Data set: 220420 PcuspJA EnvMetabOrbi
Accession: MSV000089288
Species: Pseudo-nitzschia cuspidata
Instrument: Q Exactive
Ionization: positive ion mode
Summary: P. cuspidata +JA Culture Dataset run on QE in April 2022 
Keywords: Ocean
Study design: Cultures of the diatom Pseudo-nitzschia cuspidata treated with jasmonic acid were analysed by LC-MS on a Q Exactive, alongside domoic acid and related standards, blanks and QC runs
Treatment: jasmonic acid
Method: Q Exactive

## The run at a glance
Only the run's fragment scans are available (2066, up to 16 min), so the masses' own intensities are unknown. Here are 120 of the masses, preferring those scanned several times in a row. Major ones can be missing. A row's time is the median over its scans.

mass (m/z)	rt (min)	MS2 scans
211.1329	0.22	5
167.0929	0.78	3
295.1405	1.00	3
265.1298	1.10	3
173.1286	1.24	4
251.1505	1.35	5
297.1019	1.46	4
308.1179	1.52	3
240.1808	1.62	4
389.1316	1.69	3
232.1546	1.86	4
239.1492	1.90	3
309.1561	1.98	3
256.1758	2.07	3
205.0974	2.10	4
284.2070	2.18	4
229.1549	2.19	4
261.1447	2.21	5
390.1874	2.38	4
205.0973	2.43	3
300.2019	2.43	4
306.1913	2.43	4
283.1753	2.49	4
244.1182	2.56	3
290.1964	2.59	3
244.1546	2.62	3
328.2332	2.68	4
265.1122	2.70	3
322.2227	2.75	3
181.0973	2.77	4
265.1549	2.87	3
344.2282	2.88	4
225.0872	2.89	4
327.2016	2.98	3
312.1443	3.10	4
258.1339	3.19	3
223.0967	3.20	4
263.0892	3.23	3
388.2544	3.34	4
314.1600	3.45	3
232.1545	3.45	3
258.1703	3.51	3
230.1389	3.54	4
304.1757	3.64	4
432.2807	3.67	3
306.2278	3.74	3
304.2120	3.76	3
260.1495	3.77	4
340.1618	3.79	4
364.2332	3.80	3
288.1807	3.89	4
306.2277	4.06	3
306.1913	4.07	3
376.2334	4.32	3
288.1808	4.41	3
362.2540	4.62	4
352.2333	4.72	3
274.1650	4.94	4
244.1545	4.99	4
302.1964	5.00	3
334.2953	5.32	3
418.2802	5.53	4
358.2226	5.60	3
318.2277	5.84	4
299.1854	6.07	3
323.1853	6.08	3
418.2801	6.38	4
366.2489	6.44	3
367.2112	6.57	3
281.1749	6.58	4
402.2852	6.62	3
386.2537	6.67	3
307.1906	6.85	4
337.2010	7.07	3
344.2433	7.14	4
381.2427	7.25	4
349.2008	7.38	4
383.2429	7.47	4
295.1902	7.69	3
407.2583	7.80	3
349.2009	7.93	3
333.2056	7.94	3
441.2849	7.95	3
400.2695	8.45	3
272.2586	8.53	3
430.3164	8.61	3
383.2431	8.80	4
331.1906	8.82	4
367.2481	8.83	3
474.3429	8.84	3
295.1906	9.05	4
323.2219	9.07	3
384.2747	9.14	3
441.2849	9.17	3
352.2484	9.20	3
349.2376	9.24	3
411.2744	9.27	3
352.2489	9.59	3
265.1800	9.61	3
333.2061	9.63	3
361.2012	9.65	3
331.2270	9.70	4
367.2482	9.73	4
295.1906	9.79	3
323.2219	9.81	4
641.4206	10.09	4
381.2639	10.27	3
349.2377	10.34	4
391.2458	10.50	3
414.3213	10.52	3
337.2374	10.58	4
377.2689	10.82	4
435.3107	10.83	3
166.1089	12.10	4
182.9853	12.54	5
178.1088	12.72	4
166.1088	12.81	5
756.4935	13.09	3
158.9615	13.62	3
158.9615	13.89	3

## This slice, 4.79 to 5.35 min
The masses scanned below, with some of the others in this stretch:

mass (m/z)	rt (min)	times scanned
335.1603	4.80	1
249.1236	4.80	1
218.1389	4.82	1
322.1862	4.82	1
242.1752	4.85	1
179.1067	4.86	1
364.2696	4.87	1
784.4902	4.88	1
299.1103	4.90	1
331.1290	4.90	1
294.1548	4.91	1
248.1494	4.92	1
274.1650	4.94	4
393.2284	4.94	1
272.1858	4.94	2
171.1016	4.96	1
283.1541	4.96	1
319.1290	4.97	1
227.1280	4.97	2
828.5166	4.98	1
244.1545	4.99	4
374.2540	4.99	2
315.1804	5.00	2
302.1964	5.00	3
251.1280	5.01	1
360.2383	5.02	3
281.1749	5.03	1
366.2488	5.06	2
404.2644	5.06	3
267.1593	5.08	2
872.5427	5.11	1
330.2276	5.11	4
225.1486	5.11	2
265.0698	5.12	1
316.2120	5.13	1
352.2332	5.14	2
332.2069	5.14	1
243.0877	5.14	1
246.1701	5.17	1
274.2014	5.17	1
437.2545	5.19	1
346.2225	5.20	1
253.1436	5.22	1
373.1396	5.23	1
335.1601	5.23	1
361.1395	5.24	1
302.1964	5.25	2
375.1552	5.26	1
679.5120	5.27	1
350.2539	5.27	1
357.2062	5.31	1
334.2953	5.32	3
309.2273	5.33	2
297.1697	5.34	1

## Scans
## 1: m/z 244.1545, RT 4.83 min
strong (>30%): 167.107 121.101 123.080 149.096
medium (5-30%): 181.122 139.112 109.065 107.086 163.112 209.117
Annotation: Composition C12H22NO4+; not identified further.
Annotated peaks: 107.086 C8H11+; 109.065 C7H9O+; 139.112 C9H15O+; 149.096 C10H13O+; 163.112 C11H15O+; 167.107 C10H15O2+ (C2H7NO2 lost); 181.122 C11H17O2+ (CH5NO2 lost); 209.117 C12H17O3+ (H2O + NH3 lost)

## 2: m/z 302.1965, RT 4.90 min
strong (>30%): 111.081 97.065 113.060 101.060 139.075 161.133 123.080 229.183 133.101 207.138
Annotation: C15H28NO5+; most likely C15H24O5 as [M+NH4]+. No structure assigned.
Annotated peaks: 97.065 C6H9O+; 101.060 C5H9O2+; 111.081 C7H11O+; 113.060 C6H9O2+; 139.075 C8H11O2+; 161.133 C12H17+; 207.138 C13H19O2+

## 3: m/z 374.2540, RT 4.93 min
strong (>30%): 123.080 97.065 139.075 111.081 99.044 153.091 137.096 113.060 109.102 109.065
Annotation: Composition C19H36NO6+; not identified further.
Annotated peaks: 97.065 C6H9O+; 99.044 C5H7O2+; 109.065 C7H9O+; 109.102 C8H13+; 111.081 C7H11O+; 113.060 C6H9O2+; 139.075 C8H11O2+; 153.091 C9H13O2+

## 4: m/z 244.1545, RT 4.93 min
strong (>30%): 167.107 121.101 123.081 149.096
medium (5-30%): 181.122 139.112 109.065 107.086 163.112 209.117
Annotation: Composition C12H22NO4+; not identified further.
Annotated peaks: 107.086 C8H11+; 109.065 C7H9O+; 139.112 C9H15O+; 149.096 C10H13O+; 163.112 C11H15O+; 167.107 C10H15O2+ (C2H7NO2 lost); 181.122 C11H17O2+ (CH5NO2 lost); 209.117 C12H17O3+ (H2O + NH3 lost)

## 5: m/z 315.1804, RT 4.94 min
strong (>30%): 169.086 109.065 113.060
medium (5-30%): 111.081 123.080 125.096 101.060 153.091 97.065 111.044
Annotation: Composition C16H27O6+; not identified further.
Annotated peaks: 97.065 C6H9O+; 101.060 C5H9O2+; 109.065 C7H9O+; 111.044 C6H7O2+; 111.081 C7H11O+; 113.060 C6H9O2+; 125.096 C8H13O+; 153.091 C9H13O2+; 169.086 C9H13O3+

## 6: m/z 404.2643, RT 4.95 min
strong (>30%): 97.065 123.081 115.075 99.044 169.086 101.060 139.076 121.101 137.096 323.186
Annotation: Ranked ion formulas (unconfirmed): C20H38NO7+, score 0.83. If C20H38NO7+: assigned ions: 323.186 C18H27O5+, 169.086 C9H13O3+, 139.076 C8H11O2+, 115.075 C6H11O2+, 101.060 C5H9O2+, 99.044 C5H7O2+, 97.065 C6H9O+.

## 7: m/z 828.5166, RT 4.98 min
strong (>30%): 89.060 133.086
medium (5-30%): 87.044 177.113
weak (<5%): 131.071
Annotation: [M+NH4]+ of C36H74O19, probably OCCOCCOCCOCCOCCOCCOCCOCCOCCOCCOCCOCCOCCOCCOCCOCCOCCOCCO. Likely class: Organooxygen compounds.
Annotated peaks: 87.044 C4H7O2+; 89.060 C4H9O2+ from *CCOCCO; 131.071 C6H11O3+; 177.113 C8H17O4+ from *CCOCCOCCOCCO
Ranked candidates for C36H74O19 [M+NH4]+: OCCOCCOCCOCCOCCOCCOCCOCCOCCOCCOCCOCCOCCOCCOCCOCCOCCOCCO, p=70%; other, p=30%

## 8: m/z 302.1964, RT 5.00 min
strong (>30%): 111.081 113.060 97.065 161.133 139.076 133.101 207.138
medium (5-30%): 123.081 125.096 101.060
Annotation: C15H28NO5+; most likely C15H24O5 as [M+NH4]+. No structure assigned.
Annotated peaks: 97.065 C6H9O+; 101.060 C5H9O2+; 111.081 C7H11O+; 113.060 C6H9O2+; 125.096 C8H13O+; 139.076 C8H11O2+; 161.133 C12H17+; 207.138 C13H19O2+

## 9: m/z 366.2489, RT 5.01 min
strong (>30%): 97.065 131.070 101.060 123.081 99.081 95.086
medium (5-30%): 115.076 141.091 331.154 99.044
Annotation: C17H36NO7+; most likely C17H32O7 as [M+NH4]+. No structure assigned.
Annotated peaks: 95.086 C7H11+; 97.065 C6H9O+; 99.044 C5H7O2+; 99.081 C6H11O+; 101.060 C5H9O2+; 115.076 C6H11O2+; 131.070 C6H11O3+; 141.091 C8H13O2+

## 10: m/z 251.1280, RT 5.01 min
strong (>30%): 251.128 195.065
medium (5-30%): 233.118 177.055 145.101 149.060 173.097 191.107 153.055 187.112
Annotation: C14H19O4+; most likely C14H18O4 as [M+H]+. No structure assigned.
Annotated peaks: 145.101 C11H13+; 149.060 C9H9O2+; 153.055 C8H9O3+ (C6H10O lost); 173.097 C12H13O+ (C2H6O3 lost); 177.055 C10H9O3+ (C4H10O lost); 187.112 C13H15O+ (CH2O2 + H2O lost); 191.107 C12H15O2+ (C2H4O2 lost); 195.065 C10H11O4+ (C4H8 lost); 233.118 C14H17O3+ (H2O lost); 251.128 precursor

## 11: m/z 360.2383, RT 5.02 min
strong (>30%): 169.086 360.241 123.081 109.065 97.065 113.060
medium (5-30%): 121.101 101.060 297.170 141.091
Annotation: Composition C18H34NO6+; not identified further.
Annotated peaks: 97.065 C6H9O+; 101.060 C5H9O2+; 109.065 C7H9O+; 113.060 C6H9O2+; 141.091 C8H13O2+; 169.086 C9H13O3+; 297.170 C16H25O5+; 360.241 precursor

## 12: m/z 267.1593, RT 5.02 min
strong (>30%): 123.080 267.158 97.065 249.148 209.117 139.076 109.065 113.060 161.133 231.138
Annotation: Composition C15H23O4+; not identified further.
Annotated peaks: 97.065 C6H9O+; 109.065 C7H9O+; 113.060 C6H9O2+; 139.076 C8H11O2+; 161.133 C12H17+; 209.117 C12H17O3+ (C3H6O lost); 231.138 C15H19O2+ (2 H2O lost); 249.148 C15H21O3+ (H2O lost); 267.158 precursor

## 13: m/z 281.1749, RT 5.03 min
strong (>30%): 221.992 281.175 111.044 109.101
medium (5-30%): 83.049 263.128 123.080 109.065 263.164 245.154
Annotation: Composition C16H25O4+; not identified further.
Annotated peaks: 83.049 C5H7O+; 109.065 C7H9O+; 109.101 C8H13+; 111.044 C6H7O2+; 245.154 C16H21O2+ (2 H2O lost); 263.164 C16H23O3+ (H2O lost); 281.175 precursor

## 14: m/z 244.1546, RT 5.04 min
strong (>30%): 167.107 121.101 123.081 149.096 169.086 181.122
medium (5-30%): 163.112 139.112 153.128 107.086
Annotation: Composition C12H22NO4+; not identified further.
Annotated peaks: 107.086 C8H11+; 139.112 C9H15O+; 149.096 C10H13O+; 153.128 C10H17O+ (C2H5NO3 lost); 163.112 C11H15O+; 167.107 C10H15O2+ (C2H7NO2 lost); 169.086 C9H13O3+ (C3H9NO lost); 181.122 C11H17O2+ (CH5NO2 lost)

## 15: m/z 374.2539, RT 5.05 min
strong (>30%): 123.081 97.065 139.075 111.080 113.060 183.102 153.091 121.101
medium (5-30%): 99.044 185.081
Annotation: C19H36NO6+; most likely C19H32O6 as [M+NH4]+. No structure assigned.
Annotated peaks: 97.065 C6H9O+; 99.044 C5H7O2+; 111.080 C7H11O+; 113.060 C6H9O2+; 139.075 C8H11O2+; 153.091 C9H13O2+; 183.102 C10H15O3+; 185.081 C9H13O4+

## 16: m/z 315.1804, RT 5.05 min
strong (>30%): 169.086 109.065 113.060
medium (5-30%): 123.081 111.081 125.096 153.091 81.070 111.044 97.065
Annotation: Composition C16H27O6+; not identified further.
Annotated peaks: 81.070 C6H9+; 97.065 C6H9O+; 109.065 C7H9O+; 111.044 C6H7O2+; 111.081 C7H11O+; 113.060 C6H9O2+; 125.096 C8H13O+; 153.091 C9H13O2+; 169.086 C9H13O3+

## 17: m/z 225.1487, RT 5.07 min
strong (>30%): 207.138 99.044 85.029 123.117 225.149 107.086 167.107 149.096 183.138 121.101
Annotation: C13H21O3+; most likely C13H20O3 as [M+H]+. No structure assigned.
Annotated peaks: 85.029 C4H5O2+; 99.044 C5H7O2+; 107.086 C8H11+; 123.117 C9H15+; 149.096 C10H13O+ (C3H8O2 lost); 167.107 C10H15O2+ (C3H6O lost); 183.138 C11H19O2+ (C2H2O lost); 207.138 C13H19O2+ (H2O lost); 225.149 precursor

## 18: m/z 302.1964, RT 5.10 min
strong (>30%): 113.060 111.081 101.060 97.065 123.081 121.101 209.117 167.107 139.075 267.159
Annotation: C15H28NO5+; most likely C15H24O5 as [M+NH4]+. No structure assigned.
Annotated peaks: 97.065 C6H9O+; 101.060 C5H9O2+; 111.081 C7H11O+; 113.060 C6H9O2+; 139.075 C8H11O2+; 167.107 C10H15O2+; 209.117 C12H17O3+; 267.159 C15H23O4+ (H2O + NH3 lost)

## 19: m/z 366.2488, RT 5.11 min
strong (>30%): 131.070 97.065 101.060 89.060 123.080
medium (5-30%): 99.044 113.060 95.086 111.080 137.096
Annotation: C17H36NO7+; most likely C17H32O7 as [M+NH4]+. No structure assigned.
Annotated peaks: 89.060 C4H9O2+; 95.086 C7H11+; 97.065 C6H9O+; 99.044 C5H7O2+; 101.060 C5H9O2+; 111.080 C7H11O+; 113.060 C6H9O2+; 131.070 C6H11O3+

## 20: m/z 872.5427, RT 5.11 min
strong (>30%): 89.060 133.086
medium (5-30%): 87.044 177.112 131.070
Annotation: [M+NH4]+ of C38H78O20, probably OCCOCCOCCOCCOCCOCCOCCOCCOCCOCCOCCOCCOCCOCCOCCOCCOCCOCCOCCO. Likely class: Organooxygen compounds.
Annotated peaks: 87.044 C4H7O2+; 89.060 C4H9O2+ from *CCOCCO; 131.070 C6H11O3+; 177.112 C8H17O4+ from *CCOCCOCCOCCO
Ranked candidates for C38H78O20 [M+NH4]+: OCCOCCOCCOCCOCCOCCOCCOCCOCCOCCOCCOCCOCCOCCOCCOCCOCCOCCOCCO, p=73%; other, p=27%

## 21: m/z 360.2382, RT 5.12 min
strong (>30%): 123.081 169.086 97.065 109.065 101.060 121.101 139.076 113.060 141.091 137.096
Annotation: C18H34NO6+; most likely C18H30O6 as [M+NH4]+. No structure assigned.
Annotated peaks: 97.065 C6H9O+; 101.060 C5H9O2+; 109.065 C7H9O+; 113.060 C6H9O2+; 139.076 C8H11O2+; 141.091 C8H13O2+; 169.086 C9H13O3+

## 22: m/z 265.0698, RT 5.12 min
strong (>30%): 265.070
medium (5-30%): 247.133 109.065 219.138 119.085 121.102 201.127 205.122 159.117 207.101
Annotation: Composition C12H10N4NaO2+; not identified further. Another ion of the same compound would help confirm this.

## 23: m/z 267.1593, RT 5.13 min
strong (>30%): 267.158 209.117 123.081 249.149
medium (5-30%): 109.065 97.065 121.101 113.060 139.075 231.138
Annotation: Composition C15H23O4+; not identified further.
Annotated peaks: 97.065 C6H9O+; 109.065 C7H9O+; 113.060 C6H9O2+; 139.075 C8H11O2+; 209.117 C12H17O3+ (C3H6O lost); 231.138 C15H19O2+ (2 H2O lost); 249.149 C15H21O3+ (H2O lost); 267.158 precursor

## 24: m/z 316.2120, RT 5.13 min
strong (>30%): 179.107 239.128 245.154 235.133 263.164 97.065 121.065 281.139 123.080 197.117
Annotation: Tentative composition C16H30NO5+.
Annotated peaks: 97.065 C6H9O+; 121.065 C8H9O+; 197.117 C11H17O3+; 235.133 C14H19O3+; 239.128 C13H19O4+; 245.154 C16H21O2+; 263.164 C16H23O3+ (2 H2O + NH3 lost)

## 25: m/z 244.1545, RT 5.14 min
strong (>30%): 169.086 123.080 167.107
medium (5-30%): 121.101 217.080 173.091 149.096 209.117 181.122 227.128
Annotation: C12H22NO4+; most likely C12H18O4 as [M+NH4]+. No structure assigned.
Annotated peaks: 149.096 C10H13O+; 167.107 C10H15O2+ (C2H7NO2 lost); 169.086 C9H13O3+ (C3H9NO lost); 181.122 C11H17O2+ (CH5NO2 lost); 209.117 C12H17O3+ (H2O + NH3 lost); 227.128 C12H19O4+ (NH3 lost)

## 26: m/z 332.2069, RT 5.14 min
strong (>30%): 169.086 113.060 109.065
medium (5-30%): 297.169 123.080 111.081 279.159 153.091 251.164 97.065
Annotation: Composition C16H30NO6+; not identified further.
Annotated peaks: 97.065 C6H9O+; 109.065 C7H9O+; 111.081 C7H11O+; 113.060 C6H9O2+; 153.091 C9H13O2+; 169.086 C9H13O3+; 251.164 C15H23O3+; 279.159 C16H23O4+ (2 H2O + NH3 lost); 297.169 C16H25O5+ (H2O + NH3 lost)

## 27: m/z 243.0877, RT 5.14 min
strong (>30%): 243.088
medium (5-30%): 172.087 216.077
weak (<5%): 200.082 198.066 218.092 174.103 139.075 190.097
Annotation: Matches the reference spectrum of lumichrome. Formula C12H10N4O2, ion [M+H]+, structure Cc1cc2nc3nc(O)nc(O)c3nc2cc1C. Belongs to Organoheterocyclic compounds > Pteridines and derivatives.
Annotated peaks: 172.087 C10H10N3+ (C2HNO2 lost); 198.066 C11H8N3O+ (CH3NO lost); 200.082 C11H10N3O+ (HNCO lost); 216.077 C11H10N3O2+ (HCN lost); 243.088 precursor

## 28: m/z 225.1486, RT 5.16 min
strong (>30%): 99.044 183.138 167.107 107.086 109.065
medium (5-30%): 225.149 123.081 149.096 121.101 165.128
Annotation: Composition C13H21O3+; not identified further.
Annotated peaks: 99.044 C5H7O2+; 107.086 C8H11+; 109.065 C7H9O+; 149.096 C10H13O+ (C3H8O2 lost); 165.128 C11H17O+ (C2H4O2 lost); 167.107 C10H15O2+ (C3H6O lost); 183.138 C11H19O2+ (C2H2O lost); 225.149 precursor

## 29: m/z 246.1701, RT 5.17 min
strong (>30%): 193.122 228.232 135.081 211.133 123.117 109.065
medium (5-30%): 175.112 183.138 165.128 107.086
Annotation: C12H24NO4+; most likely C12H20O4 as [M+NH4]+. No structure assigned.
Annotated peaks: 107.086 C8H11+; 109.065 C7H9O+; 123.117 C9H15+; 135.081 C9H11O+; 165.128 C11H17O+; 175.112 C12H15O+; 183.138 C11H19O2+ (CH5NO2 lost); 193.122 C12H17O2+ (2 H2O + NH3 lost); 211.133 C12H19O3+ (H2O + NH3 lost)
Ranked candidates for C12H20O4 [M+NH4]+: 4-hydroxy-3,5-dimethyl-6-[(2S)-4-oxopentan-2-yl]oxan-2-one, CC(=O)CC(C)C1OC(=O)C(C)C(O)C1C, p=15%; other, p=85%

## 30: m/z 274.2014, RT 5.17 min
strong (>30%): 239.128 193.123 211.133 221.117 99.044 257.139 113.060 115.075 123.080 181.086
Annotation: Tentative composition C14H28NO4+.
Annotated peaks: 99.044 C5H7O2+; 113.060 C6H9O2+; 115.075 C6H11O2+; 193.123 C12H17O2+; 211.133 C12H19O3+

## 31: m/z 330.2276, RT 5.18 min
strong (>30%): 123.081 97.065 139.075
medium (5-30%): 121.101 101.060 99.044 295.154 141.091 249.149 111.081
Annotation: C17H32NO5+; most likely C17H28O5 as [M+NH4]+. No structure assigned.
Annotated peaks: 97.065 C6H9O+; 99.044 C5H7O2+; 101.060 C5H9O2+; 111.081 C7H11O+; 139.075 C8H11O2+; 141.091 C8H13O2+; 249.149 C15H21O3+

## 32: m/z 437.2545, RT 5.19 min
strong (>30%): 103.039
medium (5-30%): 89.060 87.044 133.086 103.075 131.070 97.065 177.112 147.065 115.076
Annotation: Ranked ion formulas (unconfirmed): C24H37O7+, score 0.53. If C24H37O7+: fragments: 147.065 C6H11O4+, 131.070 C6H11O3+, 115.076 C6H11O2+, 103.075 C5H11O2+, 103.039 C4H7O3+, 97.065 C6H9O+, 87.044 C4H7O2+.

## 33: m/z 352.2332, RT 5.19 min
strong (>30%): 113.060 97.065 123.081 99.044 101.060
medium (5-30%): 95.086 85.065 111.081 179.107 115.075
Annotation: C16H34NO7+; most likely C16H30O7 as [M+NH4]+. No structure assigned.
Annotated peaks: 85.065 C5H9O+; 95.086 C7H11+; 97.065 C6H9O+; 99.044 C5H7O2+; 101.060 C5H9O2+; 111.081 C7H11O+; 113.060 C6H9O2+; 115.075 C6H11O2+; 179.107 C11H15O2+

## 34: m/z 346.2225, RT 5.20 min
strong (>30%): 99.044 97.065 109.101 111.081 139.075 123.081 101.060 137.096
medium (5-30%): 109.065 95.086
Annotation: Composition C17H32NO6+; not identified further.
Annotated peaks: 95.086 C7H11+; 97.065 C6H9O+; 99.044 C5H7O2+; 101.060 C5H9O2+; 109.065 C7H9O+; 109.101 C8H13+; 111.081 C7H11O+; 139.075 C8H11O2+

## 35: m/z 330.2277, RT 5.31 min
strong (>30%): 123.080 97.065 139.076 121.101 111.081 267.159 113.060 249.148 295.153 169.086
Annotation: C17H32NO5+; most likely C17H28O5 as [M+NH4]+. No structure assigned.
Annotated peaks: 97.065 C6H9O+; 111.081 C7H11O+; 113.060 C6H9O2+; 139.076 C8H11O2+; 169.086 C9H13O3+; 249.148 C15H21O3+; 267.159 C15H23O4+

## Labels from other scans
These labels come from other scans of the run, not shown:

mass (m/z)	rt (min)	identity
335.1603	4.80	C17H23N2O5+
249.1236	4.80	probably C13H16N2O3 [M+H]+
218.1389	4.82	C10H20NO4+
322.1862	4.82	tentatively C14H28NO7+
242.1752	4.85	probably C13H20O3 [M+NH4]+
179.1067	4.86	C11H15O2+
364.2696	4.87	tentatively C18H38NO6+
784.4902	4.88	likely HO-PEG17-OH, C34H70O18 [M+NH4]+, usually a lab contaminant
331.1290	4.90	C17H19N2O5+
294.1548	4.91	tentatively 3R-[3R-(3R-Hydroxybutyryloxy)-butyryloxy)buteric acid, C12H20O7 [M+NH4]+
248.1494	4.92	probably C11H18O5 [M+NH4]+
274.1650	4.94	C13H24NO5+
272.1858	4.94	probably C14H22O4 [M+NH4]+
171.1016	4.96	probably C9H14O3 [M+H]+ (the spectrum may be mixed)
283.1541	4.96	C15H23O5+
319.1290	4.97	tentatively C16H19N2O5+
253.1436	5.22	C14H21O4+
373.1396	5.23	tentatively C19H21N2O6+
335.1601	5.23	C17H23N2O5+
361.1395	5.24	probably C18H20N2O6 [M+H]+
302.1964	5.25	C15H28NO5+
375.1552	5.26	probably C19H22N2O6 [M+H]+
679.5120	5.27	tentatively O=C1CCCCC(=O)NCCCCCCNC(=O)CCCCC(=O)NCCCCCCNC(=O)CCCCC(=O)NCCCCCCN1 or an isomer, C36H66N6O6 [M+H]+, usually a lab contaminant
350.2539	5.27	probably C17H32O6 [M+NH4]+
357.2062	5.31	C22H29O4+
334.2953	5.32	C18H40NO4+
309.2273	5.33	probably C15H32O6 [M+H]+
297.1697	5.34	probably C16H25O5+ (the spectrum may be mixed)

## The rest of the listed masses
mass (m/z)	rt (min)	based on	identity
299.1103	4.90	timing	probably [M+Na]+ of the molecule that gives 294.1548 (C12H20O7)
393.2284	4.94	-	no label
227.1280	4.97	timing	probably [M+H]+ of the molecule that gives 244.1545 (C12H18O4)
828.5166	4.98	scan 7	likely OCCOCCOCCOCCOCCOCCOCCOCCOCCOCCOCCOCCOCCOCCOCCOCCOCCOCCO, C36H74O19 [M+NH4]+, usually a lab contaminant
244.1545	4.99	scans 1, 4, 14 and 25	probably C12H18O4 [M+NH4]+
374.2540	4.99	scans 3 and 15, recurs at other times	probably C19H32O6 [M+NH4]+ (perhaps background, or a peak's tail)
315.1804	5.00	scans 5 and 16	C16H27O6+
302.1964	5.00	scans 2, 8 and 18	probably C15H24O5 [M+NH4]+
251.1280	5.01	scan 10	probably C14H18O4 [M+H]+
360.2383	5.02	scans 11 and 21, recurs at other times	probably C18H30O6 [M+NH4]+ (perhaps background, or a peak's tail)
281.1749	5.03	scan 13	C16H25O4+
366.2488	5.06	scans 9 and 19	probably C17H32O7 [M+NH4]+
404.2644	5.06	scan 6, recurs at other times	no label (perhaps background, or a peak's tail)
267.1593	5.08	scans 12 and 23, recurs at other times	C15H23O4+ (perhaps background, or a peak's tail)
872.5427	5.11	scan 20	likely OCCOCCOCCOCCOCCOCCOCCOCCOCCOCCOCCOCCOCCOCCOCCOCCOCCOCCOCCO, C38H78O20 [M+NH4]+, usually a lab contaminant
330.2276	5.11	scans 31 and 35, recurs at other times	probably C17H28O5 [M+NH4]+ (perhaps background, or a peak's tail)
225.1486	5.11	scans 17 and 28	probably C13H20O3 [M+H]+
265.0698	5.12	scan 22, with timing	probably [M+Na]+ of the molecule that gives 243.0877 (putatively lumichrome)
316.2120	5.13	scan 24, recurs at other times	tentatively C16H30NO5+ (perhaps background, or a peak's tail)
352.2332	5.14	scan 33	probably C16H30O7 [M+NH4]+
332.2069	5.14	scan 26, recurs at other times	C16H30NO6+ (perhaps background, or a peak's tail)
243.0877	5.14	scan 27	putatively lumichrome, C12H10N4O2 [M+H]+
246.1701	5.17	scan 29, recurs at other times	probably C12H20O4 [M+NH4]+ (perhaps background, or a peak's tail)
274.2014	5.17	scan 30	tentatively C14H28NO4+
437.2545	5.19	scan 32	no label
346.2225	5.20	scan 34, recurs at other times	C17H32NO6+ (perhaps background, or a peak's tail)

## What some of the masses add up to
- At 4.91 min, 2 masses probably come from one molecule, tentatively 3R-[3R-(3R-Hydroxybutyryloxy)-butyryloxy)buteric acid (C12H20O7): 294.1548 [M+NH4]+ and 299.1103 [M+Na]+.
- At 4.99 min, 2 masses probably come from one molecule, C12H18O4: 244.1545 [M+NH4]+ and 227.1280 [M+H]+.
- At 5.14 min, 2 masses probably come from one molecule, putatively lumichrome (C12H10N4O2): 243.0877 [M+H]+ and 265.0698 [M+Na]+.